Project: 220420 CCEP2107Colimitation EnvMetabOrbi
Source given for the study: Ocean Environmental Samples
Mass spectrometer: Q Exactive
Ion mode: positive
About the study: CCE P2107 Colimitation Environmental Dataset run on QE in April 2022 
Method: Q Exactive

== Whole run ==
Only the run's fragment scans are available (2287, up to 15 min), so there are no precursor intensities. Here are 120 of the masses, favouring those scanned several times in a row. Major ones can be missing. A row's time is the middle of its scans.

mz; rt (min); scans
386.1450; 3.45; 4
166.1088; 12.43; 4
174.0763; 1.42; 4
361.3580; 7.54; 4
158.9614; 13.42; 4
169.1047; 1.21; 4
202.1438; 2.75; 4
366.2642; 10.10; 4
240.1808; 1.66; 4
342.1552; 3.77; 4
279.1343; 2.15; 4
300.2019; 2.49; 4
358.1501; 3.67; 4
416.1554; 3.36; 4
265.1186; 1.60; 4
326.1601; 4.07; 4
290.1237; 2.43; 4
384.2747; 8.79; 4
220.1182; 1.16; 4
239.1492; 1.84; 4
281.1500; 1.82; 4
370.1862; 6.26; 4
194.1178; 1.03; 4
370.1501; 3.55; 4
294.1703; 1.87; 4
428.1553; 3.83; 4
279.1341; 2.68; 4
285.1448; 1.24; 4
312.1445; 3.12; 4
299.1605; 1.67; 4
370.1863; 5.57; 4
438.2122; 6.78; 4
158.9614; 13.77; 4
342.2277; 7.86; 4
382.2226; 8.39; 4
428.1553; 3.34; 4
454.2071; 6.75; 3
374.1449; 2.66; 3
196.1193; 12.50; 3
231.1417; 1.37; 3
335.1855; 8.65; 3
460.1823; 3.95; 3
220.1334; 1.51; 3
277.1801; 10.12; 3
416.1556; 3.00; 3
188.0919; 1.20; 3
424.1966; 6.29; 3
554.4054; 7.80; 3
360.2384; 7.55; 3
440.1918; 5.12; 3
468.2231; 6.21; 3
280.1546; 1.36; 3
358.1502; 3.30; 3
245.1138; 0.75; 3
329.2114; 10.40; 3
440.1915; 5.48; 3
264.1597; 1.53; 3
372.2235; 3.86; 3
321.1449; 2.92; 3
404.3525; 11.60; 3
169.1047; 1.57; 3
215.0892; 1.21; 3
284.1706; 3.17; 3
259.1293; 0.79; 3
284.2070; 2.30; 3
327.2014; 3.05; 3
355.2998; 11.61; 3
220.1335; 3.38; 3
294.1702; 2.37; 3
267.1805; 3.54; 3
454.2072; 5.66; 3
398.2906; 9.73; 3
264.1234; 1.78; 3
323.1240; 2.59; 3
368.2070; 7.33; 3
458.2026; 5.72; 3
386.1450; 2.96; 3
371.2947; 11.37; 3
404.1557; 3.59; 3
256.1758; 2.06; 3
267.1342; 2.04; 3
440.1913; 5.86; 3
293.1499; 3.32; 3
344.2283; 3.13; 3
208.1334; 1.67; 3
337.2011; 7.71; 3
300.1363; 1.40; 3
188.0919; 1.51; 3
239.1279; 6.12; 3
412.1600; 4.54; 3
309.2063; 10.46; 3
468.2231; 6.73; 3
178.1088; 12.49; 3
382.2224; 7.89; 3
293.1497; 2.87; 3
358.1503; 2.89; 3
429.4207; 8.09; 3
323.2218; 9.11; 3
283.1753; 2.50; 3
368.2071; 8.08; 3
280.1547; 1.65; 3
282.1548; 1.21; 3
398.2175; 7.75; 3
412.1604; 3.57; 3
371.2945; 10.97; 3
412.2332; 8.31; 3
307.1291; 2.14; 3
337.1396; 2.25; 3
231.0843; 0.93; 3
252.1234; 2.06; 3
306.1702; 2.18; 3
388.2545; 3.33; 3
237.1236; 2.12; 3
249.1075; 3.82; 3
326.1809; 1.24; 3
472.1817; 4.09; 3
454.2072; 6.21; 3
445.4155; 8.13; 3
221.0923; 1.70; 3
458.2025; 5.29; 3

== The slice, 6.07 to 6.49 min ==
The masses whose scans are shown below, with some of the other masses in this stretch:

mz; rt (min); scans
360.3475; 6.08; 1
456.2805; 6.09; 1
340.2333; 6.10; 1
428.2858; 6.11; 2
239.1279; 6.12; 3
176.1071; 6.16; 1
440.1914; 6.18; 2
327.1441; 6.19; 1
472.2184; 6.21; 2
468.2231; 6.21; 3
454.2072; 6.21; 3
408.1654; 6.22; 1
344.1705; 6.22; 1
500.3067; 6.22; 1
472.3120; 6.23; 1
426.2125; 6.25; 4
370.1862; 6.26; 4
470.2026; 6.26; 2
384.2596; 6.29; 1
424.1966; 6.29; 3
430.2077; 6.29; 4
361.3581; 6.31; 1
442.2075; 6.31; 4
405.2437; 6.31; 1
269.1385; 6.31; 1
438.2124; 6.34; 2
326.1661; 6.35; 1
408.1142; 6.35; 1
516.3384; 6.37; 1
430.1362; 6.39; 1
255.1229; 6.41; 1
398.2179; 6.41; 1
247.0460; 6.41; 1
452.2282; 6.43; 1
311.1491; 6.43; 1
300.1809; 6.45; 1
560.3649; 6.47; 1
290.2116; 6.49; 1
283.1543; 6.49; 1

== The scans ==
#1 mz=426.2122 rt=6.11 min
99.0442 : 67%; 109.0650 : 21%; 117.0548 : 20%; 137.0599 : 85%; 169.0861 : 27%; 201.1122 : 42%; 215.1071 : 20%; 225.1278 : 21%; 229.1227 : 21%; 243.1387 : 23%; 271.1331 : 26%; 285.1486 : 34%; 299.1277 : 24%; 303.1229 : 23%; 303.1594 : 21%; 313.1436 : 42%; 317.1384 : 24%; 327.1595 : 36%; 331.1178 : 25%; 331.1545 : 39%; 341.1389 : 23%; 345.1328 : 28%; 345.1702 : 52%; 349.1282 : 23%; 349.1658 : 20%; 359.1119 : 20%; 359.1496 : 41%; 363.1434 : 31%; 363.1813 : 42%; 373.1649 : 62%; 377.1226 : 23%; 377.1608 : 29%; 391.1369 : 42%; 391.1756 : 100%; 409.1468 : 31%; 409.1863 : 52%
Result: C21H32NO8+; most likely C21H28O8 as [M+NH4]+. No structure assigned.
Peaks: 99.0442 = C5H7O2+; 109.0650 = C7H9O+; 117.0548 = C5H9O3+; 137.0599 = C8H9O2+; 169.0861 = C9H13O3+; 201.1122 = C10H17O4+; 215.1071 = C14H15O2+; 225.1278 = C16H17O+; 229.1227 = C15H17O2+; 243.1387 = C16H19O2+; 285.1486 = C18H21O3+; 299.1277 = C18H19O4+; 303.1594 = C18H23O4+; 313.1436 = C19H21O4+; 317.1384 = C18H21O5+; 327.1595 = C20H23O4+; 331.1178 = C18H19O6+; 331.1545 = C19H23O5+; 341.1389 = C20H21O5+; 345.1328 = C19H21O6+; 345.1702 = C20H25O5+; 349.1282 = C18H21O7+; 349.1658 = C19H25O6+; 359.1496 = C20H23O6+; 363.1434 = C19H23O7+; 363.1813 = C20H27O6+; 373.1649 = C21H25O6+; 377.1608 = C20H25O7+; 391.1756 = C21H27O7+; 409.1863 = C21H29O8+

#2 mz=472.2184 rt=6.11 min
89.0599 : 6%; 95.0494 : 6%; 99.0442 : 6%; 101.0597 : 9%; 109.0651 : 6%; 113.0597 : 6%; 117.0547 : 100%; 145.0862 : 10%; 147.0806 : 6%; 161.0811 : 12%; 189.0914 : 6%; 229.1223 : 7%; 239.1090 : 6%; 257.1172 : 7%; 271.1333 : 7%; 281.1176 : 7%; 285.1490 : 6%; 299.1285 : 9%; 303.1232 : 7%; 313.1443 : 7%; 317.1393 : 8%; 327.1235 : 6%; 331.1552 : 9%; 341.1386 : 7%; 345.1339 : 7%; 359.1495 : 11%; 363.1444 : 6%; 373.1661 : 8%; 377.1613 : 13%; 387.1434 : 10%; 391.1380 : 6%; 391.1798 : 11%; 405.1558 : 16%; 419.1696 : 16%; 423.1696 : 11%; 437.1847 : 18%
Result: C22H34NO10+; most likely C22H30O10 as [M+NH4]+. No structure assigned.
Peaks: 89.0599 = C4H9O2+; 95.0494 = C6H7O+; 99.0442 = C5H7O2+; 101.0597 = C5H9O2+; 109.0651 = C7H9O+; 113.0597 = C6H9O2+; 117.0547 = C5H9O3+; 145.0862 = C7H13O3+; 147.0806 = C10H11O+; 161.0811 = C7H13O4+; 189.0914 = C12H13O2+; 229.1223 = C15H17O2+; 257.1172 = C16H17O3+; 313.1443 = C19H21O4+; 327.1235 = C19H19O5+; 331.1552 = C19H23O5+; 341.1386 = C20H21O5+; 345.1339 = C19H21O6+; 359.1495 = C20H23O6+; 363.1444 = C19H23O7+; 373.1661 = C21H25O6+; 387.1434 = C21H23O7+; 391.1380 = C20H23O8+; 405.1558 = C21H25O8+; 419.1696 = C22H27O8+

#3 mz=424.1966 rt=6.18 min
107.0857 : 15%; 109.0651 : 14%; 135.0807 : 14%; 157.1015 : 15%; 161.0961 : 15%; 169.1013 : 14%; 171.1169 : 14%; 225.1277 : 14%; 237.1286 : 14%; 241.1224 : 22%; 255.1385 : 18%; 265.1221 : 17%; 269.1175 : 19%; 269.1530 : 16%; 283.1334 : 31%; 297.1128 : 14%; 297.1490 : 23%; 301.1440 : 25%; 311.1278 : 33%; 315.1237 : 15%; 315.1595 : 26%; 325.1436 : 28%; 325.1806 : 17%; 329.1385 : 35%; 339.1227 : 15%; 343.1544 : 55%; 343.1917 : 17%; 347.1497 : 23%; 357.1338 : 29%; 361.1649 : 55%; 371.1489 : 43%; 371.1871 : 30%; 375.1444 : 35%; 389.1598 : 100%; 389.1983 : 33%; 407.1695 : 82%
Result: C21H30NO8+; most likely C21H26O8 as [M+NH4]+. No structure assigned.
Peaks: 107.0857 = C8H11+; 109.0651 = C7H9O+; 135.0807 = C9H11O+; 157.1015 = C12H13+; 161.0961 = C11H13O+; 169.1013 = C13H13+; 171.1169 = C13H15+; 225.1277 = C16H17O+; 241.1224 = C16H17O2+; 255.1385 = C17H19O2+; 265.1221 = C18H17O2+; 269.1530 = C18H21O2+; 283.1334 = C18H19O3+; 297.1128 = C18H17O4+; 297.1490 = C19H21O3+; 301.1440 = C18H21O4+; 311.1278 = C19H19O4+; 315.1237 = C18H19O5+; 315.1595 = C19H23O4+; 325.1436 = C20H21O4+; 329.1385 = C19H21O5+; 339.1227 = C20H19O5+; 343.1544 = C20H23O5+; 347.1497 = C19H23O6+; 357.1338 = C20H21O6+; 361.1649 = C20H25O6+; 371.1489 = C21H23O6+; 375.1444 = C20H23O7+; 389.1598 = C21H25O7+; 407.1695 = C21H27O8+

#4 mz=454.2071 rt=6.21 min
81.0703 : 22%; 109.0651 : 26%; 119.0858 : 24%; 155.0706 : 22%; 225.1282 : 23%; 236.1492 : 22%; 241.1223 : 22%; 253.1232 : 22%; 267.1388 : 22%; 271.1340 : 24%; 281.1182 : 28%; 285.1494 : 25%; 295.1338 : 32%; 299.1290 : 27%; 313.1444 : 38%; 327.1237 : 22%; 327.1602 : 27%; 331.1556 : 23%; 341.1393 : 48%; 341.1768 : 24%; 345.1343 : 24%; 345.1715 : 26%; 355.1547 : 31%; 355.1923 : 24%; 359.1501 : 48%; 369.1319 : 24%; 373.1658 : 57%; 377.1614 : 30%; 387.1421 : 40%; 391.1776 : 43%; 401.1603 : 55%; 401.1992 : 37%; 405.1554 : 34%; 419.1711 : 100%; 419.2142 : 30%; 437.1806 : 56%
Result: Composition C22H32NO9+; not identified further. Likely class: Prenol lipids.
Peaks: 81.0703 = C6H9+; 109.0651 = C7H9O+; 119.0858 = C9H11+; 155.0706 = C8H11O3+; 225.1282 = C16H17O+; 236.1492 = C10H22NO5+; 241.1223 = C16H17O2+; 271.1340 = C17H19O3+; 285.1494 = C18H21O3+; 295.1338 = C19H19O3+; 313.1444 = C19H21O4+; 327.1237 = C19H19O5+; 327.1602 = C20H23O4+; 341.1393 = C20H21O5+; 345.1343 = C19H21O6+; 355.1547 = C21H23O5+; 359.1501 = C20H23O6+; 373.1658 = C21H25O6+; 401.1603 = C22H25O7+; 405.1554 = C21H25O8+; 419.1711 = C22H27O8+; 437.1806 = C22H29O9+

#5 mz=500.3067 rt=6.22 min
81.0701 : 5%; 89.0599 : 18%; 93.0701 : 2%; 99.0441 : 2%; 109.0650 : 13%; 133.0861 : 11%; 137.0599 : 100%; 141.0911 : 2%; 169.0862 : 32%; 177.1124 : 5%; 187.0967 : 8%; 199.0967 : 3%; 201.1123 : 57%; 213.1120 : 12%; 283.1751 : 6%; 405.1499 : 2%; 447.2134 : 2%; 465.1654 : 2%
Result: C22H46NO11+; most likely C22H42O11 as [M+NH4]+. No structure assigned.
Peaks: 81.0701 = C6H9+; 89.0599 = C4H9O2+; 109.0650 = C7H9O+; 133.0861 = C6H13O3+; 137.0599 = C8H9O2+; 169.0862 = C9H13O3+; 177.1124 = C8H17O4+; 187.0967 = C9H15O4+; 201.1123 = C10H17O4+; 213.1120 = C11H17O4+; 283.1751 = C12H27O7+

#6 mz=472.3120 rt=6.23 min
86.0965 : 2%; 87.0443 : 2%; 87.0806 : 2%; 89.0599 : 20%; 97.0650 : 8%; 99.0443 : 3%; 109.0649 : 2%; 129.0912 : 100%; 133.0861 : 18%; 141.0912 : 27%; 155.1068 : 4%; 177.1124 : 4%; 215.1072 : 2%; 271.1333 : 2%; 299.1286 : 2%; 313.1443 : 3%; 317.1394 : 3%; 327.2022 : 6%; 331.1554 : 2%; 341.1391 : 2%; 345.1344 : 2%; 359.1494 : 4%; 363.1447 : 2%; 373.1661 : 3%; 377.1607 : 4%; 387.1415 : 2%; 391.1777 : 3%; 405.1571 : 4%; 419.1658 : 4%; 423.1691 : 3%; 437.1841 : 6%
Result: C21H46NO10+; most likely C21H42O10 as [M+NH4]+. No structure assigned.
Peaks: 89.0599 = C4H9O2+; 97.0650 = C6H9O+; 129.0912 = C7H13O2+; 133.0861 = C6H13O3+; 141.0912 = C8H13O2+; 155.1068 = C9H15O2+; 327.2022 = C14H31O8+

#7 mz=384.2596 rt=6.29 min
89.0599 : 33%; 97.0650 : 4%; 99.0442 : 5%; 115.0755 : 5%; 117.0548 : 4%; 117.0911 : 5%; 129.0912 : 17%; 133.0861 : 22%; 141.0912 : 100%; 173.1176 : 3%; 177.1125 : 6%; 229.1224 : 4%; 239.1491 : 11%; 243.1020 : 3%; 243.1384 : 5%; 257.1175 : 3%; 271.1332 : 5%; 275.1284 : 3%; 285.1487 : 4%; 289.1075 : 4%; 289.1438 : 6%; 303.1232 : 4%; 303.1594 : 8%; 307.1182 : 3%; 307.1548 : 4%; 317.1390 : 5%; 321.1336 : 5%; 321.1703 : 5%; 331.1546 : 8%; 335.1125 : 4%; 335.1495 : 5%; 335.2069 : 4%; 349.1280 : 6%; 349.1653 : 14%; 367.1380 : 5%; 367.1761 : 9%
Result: C17H38NO8+; most likely C17H34O8 as [M+NH4]+. No structure assigned.
Peaks: 89.0599 = C4H9O2+; 99.0442 = C5H7O2+; 115.0755 = C6H11O2+; 117.0548 = C5H9O3+; 117.0911 = C6H13O2+; 129.0912 = C7H13O2+; 133.0861 = C6H13O3+; 141.0912 = C8H13O2+; 177.1125 = C8H17O4+; 239.1491 = C10H23O6+

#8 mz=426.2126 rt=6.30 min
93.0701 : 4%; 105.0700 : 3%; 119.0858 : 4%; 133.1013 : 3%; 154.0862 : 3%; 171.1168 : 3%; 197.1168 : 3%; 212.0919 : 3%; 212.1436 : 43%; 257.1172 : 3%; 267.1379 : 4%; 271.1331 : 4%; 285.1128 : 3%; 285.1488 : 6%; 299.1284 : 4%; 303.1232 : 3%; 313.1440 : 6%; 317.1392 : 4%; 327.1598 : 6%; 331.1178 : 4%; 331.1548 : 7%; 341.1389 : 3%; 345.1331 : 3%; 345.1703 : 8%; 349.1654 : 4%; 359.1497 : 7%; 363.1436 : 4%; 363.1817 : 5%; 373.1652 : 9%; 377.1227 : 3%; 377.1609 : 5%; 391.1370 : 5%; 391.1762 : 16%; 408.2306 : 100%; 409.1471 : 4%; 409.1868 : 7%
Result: Composition C21H32NO8+; not identified further. Much of the strong signal is not assigned to this ion.

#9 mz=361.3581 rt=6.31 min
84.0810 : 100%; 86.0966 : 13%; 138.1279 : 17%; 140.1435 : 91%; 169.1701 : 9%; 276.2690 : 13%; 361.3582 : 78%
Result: Tentative composition C24H45N2+.
Peaks: 84.0810 = C5H10N+; 86.0966 = C5H12N+; 138.1279 = C9H16N+; 140.1435 = C9H18N+; 169.1701 = C10H21N2+; 276.2690 = C19H34N+; 361.3582 = precursor

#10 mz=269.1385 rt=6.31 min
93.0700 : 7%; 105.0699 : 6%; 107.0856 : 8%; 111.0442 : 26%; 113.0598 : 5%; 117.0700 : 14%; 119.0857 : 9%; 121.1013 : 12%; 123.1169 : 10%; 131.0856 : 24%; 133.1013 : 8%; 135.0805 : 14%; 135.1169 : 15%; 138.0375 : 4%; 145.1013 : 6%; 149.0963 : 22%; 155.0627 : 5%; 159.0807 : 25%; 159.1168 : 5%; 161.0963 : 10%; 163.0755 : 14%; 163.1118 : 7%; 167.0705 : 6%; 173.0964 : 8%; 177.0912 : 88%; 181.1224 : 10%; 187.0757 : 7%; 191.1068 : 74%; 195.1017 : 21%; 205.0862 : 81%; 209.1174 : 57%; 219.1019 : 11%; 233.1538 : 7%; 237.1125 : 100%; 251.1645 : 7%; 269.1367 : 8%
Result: Composition C14H21O5+; not identified further.
Peaks: 93.0700 = C7H9+; 105.0699 = C8H9+; 107.0856 = C8H11+; 111.0442 = C6H7O2+; 113.0598 = C6H9O2+; 117.0700 = C9H9+; 119.0857 = C9H11+; 121.1013 = C9H13+; 123.1169 = C9H15+; 131.0856 = C10H11+; 133.1013 = C10H13+; 135.0805 = C9H11O+; 135.1169 = C10H15+; 145.1013 = C11H13+; 149.0963 = C10H13O+; 159.0807 = C11H11O+; 159.1168 = C12H15+; 161.0963 = C11H13O+; 163.0755 = C10H11O2+; 163.1118 = C11H15O+; 167.0705 = C9H11O3+; 173.0964 = C12H13O+; 177.0912 = C11H13O2+; 181.1224 = C11H17O2+; 187.0757 = C12H11O2+; 191.1068 = C12H15O2+; 195.1017 = C11H15O3+; 205.0862 = C12H13O3+; 209.1174 = C12H17O3+; 219.1019 = C13H15O3+; 237.1125 = C13H17O4+; 269.1367 = precursor

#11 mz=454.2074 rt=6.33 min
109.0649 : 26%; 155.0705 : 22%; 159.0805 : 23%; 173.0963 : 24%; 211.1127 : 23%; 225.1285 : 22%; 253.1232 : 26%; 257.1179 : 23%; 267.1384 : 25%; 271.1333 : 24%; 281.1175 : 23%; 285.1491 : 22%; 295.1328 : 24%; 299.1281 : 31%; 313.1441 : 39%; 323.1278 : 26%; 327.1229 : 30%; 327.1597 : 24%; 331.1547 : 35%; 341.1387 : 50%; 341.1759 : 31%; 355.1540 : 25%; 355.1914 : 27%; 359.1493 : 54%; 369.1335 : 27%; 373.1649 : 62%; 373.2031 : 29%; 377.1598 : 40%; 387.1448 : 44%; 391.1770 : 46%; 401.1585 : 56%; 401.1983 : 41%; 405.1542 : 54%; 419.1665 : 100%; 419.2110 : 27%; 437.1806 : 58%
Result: C22H32NO9+; most likely C22H28O9 as [M+NH4]+. No structure assigned.
Peaks: 109.0649 = C7H9O+; 155.0705 = C8H11O3+; 159.0805 = C11H11O+; 173.0963 = C12H13O+; 211.1127 = C15H15O+; 225.1285 = C16H17O+; 257.1179 = C16H17O3+; 271.1333 = C17H19O3+; 285.1491 = C18H21O3+; 295.1328 = C19H19O3+; 313.1441 = C19H21O4+; 323.1278 = C20H19O4+; 327.1229 = C19H19O5+; 327.1597 = C20H23O4+; 331.1547 = C19H23O5+; 341.1387 = C20H21O5+; 341.1759 = C21H25O4+; 355.1540 = C21H23O5+; 359.1493 = C20H23O6+; 369.1335 = C21H21O6+; 373.1649 = C21H25O6+; 377.1598 = C20H25O7+; 387.1448 = C21H23O7+; 405.1542 = C21H25O8+; 437.1806 = C22H29O9+

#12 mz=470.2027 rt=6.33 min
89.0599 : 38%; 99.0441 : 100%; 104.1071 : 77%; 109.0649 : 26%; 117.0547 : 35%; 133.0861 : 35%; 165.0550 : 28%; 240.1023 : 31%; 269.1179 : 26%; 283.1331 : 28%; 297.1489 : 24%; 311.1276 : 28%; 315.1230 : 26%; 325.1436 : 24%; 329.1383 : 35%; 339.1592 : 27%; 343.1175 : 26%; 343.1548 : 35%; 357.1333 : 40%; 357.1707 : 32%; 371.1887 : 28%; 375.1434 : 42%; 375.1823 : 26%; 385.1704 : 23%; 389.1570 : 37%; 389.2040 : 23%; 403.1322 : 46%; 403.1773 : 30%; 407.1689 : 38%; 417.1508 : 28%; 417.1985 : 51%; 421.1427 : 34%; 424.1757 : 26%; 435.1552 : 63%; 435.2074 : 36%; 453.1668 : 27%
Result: Tentative composition C22H32NO10+.
Peaks: 89.0599 = C4H9O2+; 99.0441 = C5H7O2+; 109.0649 = C7H9O+; 117.0547 = C5H9O3+; 133.0861 = C6H13O3+; 165.0550 = C9H9O3+; 240.1023 = C15H14NO2+; 297.1489 = C19H21O3+; 311.1276 = C19H19O4+; 325.1436 = C20H21O4+; 329.1383 = C19H21O5+; 339.1592 = C21H23O4+; 343.1175 = C19H19O6+; 343.1548 = C20H23O5+; 357.1333 = C20H21O6+; 357.1707 = C21H25O5+; 375.1434 = C20H23O7+; 417.1985 = C19H31NO9+•

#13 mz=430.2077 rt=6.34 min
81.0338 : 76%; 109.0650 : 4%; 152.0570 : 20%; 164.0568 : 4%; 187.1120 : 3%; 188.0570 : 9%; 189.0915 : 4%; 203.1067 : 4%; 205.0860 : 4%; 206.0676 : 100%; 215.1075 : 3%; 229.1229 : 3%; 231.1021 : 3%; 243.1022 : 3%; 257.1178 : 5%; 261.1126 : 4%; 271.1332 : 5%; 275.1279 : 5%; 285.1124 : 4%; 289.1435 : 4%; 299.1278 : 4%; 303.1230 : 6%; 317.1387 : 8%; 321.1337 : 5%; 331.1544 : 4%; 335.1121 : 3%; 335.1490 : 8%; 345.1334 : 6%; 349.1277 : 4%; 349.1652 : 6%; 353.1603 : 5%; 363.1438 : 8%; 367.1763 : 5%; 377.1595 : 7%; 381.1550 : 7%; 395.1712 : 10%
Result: Composition C20H32NO9+; not identified further. A better scan would help confirm this.

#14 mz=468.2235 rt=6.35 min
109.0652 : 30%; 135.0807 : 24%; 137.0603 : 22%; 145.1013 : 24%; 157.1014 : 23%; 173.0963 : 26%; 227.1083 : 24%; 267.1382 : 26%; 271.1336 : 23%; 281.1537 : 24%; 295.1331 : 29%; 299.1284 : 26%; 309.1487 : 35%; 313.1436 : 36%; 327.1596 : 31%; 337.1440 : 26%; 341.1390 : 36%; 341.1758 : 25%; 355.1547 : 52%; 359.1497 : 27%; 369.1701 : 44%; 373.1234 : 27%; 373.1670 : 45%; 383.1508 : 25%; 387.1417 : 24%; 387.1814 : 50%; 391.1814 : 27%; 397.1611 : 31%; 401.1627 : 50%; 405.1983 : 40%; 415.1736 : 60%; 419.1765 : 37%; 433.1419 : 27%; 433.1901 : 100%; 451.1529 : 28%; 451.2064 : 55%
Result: C23H34NO9+; most likely C23H30O9 as [M+NH4]+. No structure assigned.

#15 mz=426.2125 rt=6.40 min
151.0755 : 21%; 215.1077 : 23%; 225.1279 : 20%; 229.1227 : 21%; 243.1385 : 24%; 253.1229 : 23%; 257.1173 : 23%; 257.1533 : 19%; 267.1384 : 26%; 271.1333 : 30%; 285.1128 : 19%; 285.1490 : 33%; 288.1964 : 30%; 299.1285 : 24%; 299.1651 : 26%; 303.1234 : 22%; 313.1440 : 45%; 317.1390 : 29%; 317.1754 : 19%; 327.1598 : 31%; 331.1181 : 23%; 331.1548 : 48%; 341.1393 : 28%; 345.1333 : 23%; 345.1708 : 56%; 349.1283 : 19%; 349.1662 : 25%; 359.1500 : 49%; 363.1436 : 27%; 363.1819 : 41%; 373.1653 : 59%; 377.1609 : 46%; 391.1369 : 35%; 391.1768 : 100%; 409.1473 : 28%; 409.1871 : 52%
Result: Composition C21H32NO8+; not identified further.
Peaks: 151.0755 = C9H11O2+; 215.1077 = C14H15O2+; 225.1279 = C16H17O+; 229.1227 = C15H17O2+; 243.1385 = C16H19O2+; 257.1533 = C17H21O2+; 267.1384 = C18H19O2+; 285.1490 = C18H21O3+; 288.1964 = C18H26NO2+; 299.1285 = C18H19O4+; 299.1651 = C19H23O3+; 313.1440 = C19H21O4+; 317.1390 = C18H21O5+; 317.1754 = C19H25O4+; 327.1598 = C20H23O4+; 331.1181 = C18H19O6+; 331.1548 = C19H23O5+; 341.1393 = C20H21O5+; 345.1333 = C19H21O6+; 345.1708 = C20H25O5+; 349.1283 = C18H21O7+; 359.1500 = C20H23O6+; 363.1436 = C19H23O7+; 373.1653 = C21H25O6+; 377.1609 = C20H25O7+; 409.1871 = C21H29O8+

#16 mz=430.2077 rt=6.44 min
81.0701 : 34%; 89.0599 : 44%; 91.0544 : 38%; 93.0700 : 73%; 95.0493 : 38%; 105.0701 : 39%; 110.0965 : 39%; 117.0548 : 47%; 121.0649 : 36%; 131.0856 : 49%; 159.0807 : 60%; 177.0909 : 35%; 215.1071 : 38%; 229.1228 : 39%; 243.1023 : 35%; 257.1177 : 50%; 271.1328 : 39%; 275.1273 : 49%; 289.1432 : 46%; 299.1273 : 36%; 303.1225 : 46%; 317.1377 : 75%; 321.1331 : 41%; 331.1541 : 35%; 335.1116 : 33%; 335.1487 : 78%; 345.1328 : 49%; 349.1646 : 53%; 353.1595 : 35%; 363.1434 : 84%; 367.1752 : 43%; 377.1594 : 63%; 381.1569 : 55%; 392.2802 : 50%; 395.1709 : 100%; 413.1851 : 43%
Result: Composition C20H32NO9+; not identified further.
Peaks: 81.0701 = C6H9+; 89.0599 = C4H9O2+; 91.0544 = C7H7+; 93.0700 = C7H9+; 95.0493 = C6H7O+; 105.0701 = C8H9+; 117.0548 = C5H9O3+; 121.0649 = C8H9O+; 131.0856 = C10H11+; 159.0807 = C11H11O+; 177.0909 = C11H13O2+; 215.1071 = C14H15O2+; 229.1228 = C15H17O2+; 271.1328 = C17H19O3+; 289.1432 = C17H21O4+; 299.1273 = C18H19O4+; 303.1225 = C17H19O5+; 317.1377 = C18H21O5+; 321.1331 = C17H21O6+; 331.1541 = C19H23O5+; 335.1487 = C18H23O6+; 345.1328 = C19H21O6+; 349.1646 = C19H25O6+; 353.1595 = C18H25O7+; 363.1434 = C19H23O7+; 367.1752 = C19H27O7+; 377.1594 = C20H25O7+; 395.1709 = C20H27O8+

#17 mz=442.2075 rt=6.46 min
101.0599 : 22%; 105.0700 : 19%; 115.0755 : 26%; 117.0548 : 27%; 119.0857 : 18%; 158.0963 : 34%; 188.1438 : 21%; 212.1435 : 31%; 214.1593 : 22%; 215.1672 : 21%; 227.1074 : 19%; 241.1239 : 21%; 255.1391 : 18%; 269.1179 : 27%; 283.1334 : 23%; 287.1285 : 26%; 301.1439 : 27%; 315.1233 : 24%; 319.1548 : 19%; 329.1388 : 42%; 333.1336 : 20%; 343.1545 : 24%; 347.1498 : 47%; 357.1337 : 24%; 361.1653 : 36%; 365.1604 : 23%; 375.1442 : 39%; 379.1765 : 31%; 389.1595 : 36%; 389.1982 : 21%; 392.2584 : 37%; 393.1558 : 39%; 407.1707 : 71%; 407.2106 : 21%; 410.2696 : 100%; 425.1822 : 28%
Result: Composition C21H32NO9+; not identified further.
Peaks: 101.0599 = C5H9O2+; 105.0700 = C8H9+; 115.0755 = C6H11O2+; 117.0548 = C5H9O3+; 119.0857 = C9H11+; 158.0963 = C11H12N+; 188.1438 = C13H18N+; 212.1435 = C15H18N+; 214.1593 = C15H20N+; 215.1672 = C15H21N+•; 227.1074 = C15H15O2+; 283.1334 = C18H19O3+; 301.1439 = C18H21O4+; 315.1233 = C18H19O5+; 319.1548 = C18H23O5+; 329.1388 = C19H21O5+; 333.1336 = C18H21O6+; 343.1545 = C20H23O5+; 347.1498 = C19H23O6+; 357.1337 = C20H21O6+; 361.1653 = C20H25O6+; 365.1604 = C19H25O7+; 375.1442 = C20H23O7+; 379.1765 = C20H27O7+; 389.1595 = C21H25O7+; 393.1558 = C20H25O8+; 407.1707 = C21H27O8+; 425.1822 = C21H29O9+

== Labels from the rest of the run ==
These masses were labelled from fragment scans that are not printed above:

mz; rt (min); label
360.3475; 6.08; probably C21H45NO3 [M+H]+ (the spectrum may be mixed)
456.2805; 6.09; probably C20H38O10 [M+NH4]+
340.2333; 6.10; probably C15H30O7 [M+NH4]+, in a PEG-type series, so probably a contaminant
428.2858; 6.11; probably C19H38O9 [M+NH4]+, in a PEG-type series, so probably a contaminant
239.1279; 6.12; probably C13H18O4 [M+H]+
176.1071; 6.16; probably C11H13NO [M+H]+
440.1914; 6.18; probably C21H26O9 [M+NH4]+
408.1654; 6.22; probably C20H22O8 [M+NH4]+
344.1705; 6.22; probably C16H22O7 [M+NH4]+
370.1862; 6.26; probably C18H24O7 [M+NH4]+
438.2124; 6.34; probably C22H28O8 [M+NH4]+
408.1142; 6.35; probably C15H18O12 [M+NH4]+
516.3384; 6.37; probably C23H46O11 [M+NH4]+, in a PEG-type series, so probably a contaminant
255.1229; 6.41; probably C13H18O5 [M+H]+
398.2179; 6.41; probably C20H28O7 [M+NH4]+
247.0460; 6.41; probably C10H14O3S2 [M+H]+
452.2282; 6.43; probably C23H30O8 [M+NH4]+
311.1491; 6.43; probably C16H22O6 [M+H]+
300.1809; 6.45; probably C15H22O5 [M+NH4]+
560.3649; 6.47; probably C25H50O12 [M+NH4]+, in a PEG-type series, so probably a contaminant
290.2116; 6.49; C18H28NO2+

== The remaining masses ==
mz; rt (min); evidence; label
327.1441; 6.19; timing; probably [M+H]+ of the molecule that gives 344.1705 (C16H22O7)
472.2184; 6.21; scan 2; probably C22H30O10 [M+NH4]+
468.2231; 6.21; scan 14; probably C23H30O9 [M+NH4]+
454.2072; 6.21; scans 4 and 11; probably C22H28O9 [M+NH4]+
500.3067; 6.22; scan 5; probably C22H42O11 [M+NH4]+
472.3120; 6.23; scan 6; probably C21H42O10 [M+NH4]+, in a PEG-type series, so probably a contaminant
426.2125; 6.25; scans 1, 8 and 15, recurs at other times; probably C21H28O8 [M+NH4]+ (perhaps background, or a peak's tail)
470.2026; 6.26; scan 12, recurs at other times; tentatively C22H32NO10+ (perhaps background, or a peak's tail)
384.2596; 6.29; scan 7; probably C17H34O8 [M+NH4]+, in a PEG-type series, so probably a contaminant
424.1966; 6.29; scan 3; probably C21H26O8 [M+NH4]+
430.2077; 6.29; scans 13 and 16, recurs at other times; probably C20H32NO9+ (perhaps background, or a peak's tail)
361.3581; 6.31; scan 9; tentatively C24H45N2+
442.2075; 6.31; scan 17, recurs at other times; C21H32NO9+ (perhaps background, or a peak's tail)
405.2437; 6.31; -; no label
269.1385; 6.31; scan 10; C14H21O5+
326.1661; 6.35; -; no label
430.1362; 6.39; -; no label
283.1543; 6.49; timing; probably [M+H]+ of the molecule that gives 300.1809 (C15H22O5)

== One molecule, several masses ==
- At 6.22 min, 2 masses probably come from one molecule, C16H22O7: 344.1705 [M+NH4]+ and 327.1441 [M+H]+.
- At 6.45 min, 2 masses probably come from one molecule, C15H22O5: 300.1809 [M+NH4]+ and 283.1543 [M+H]+.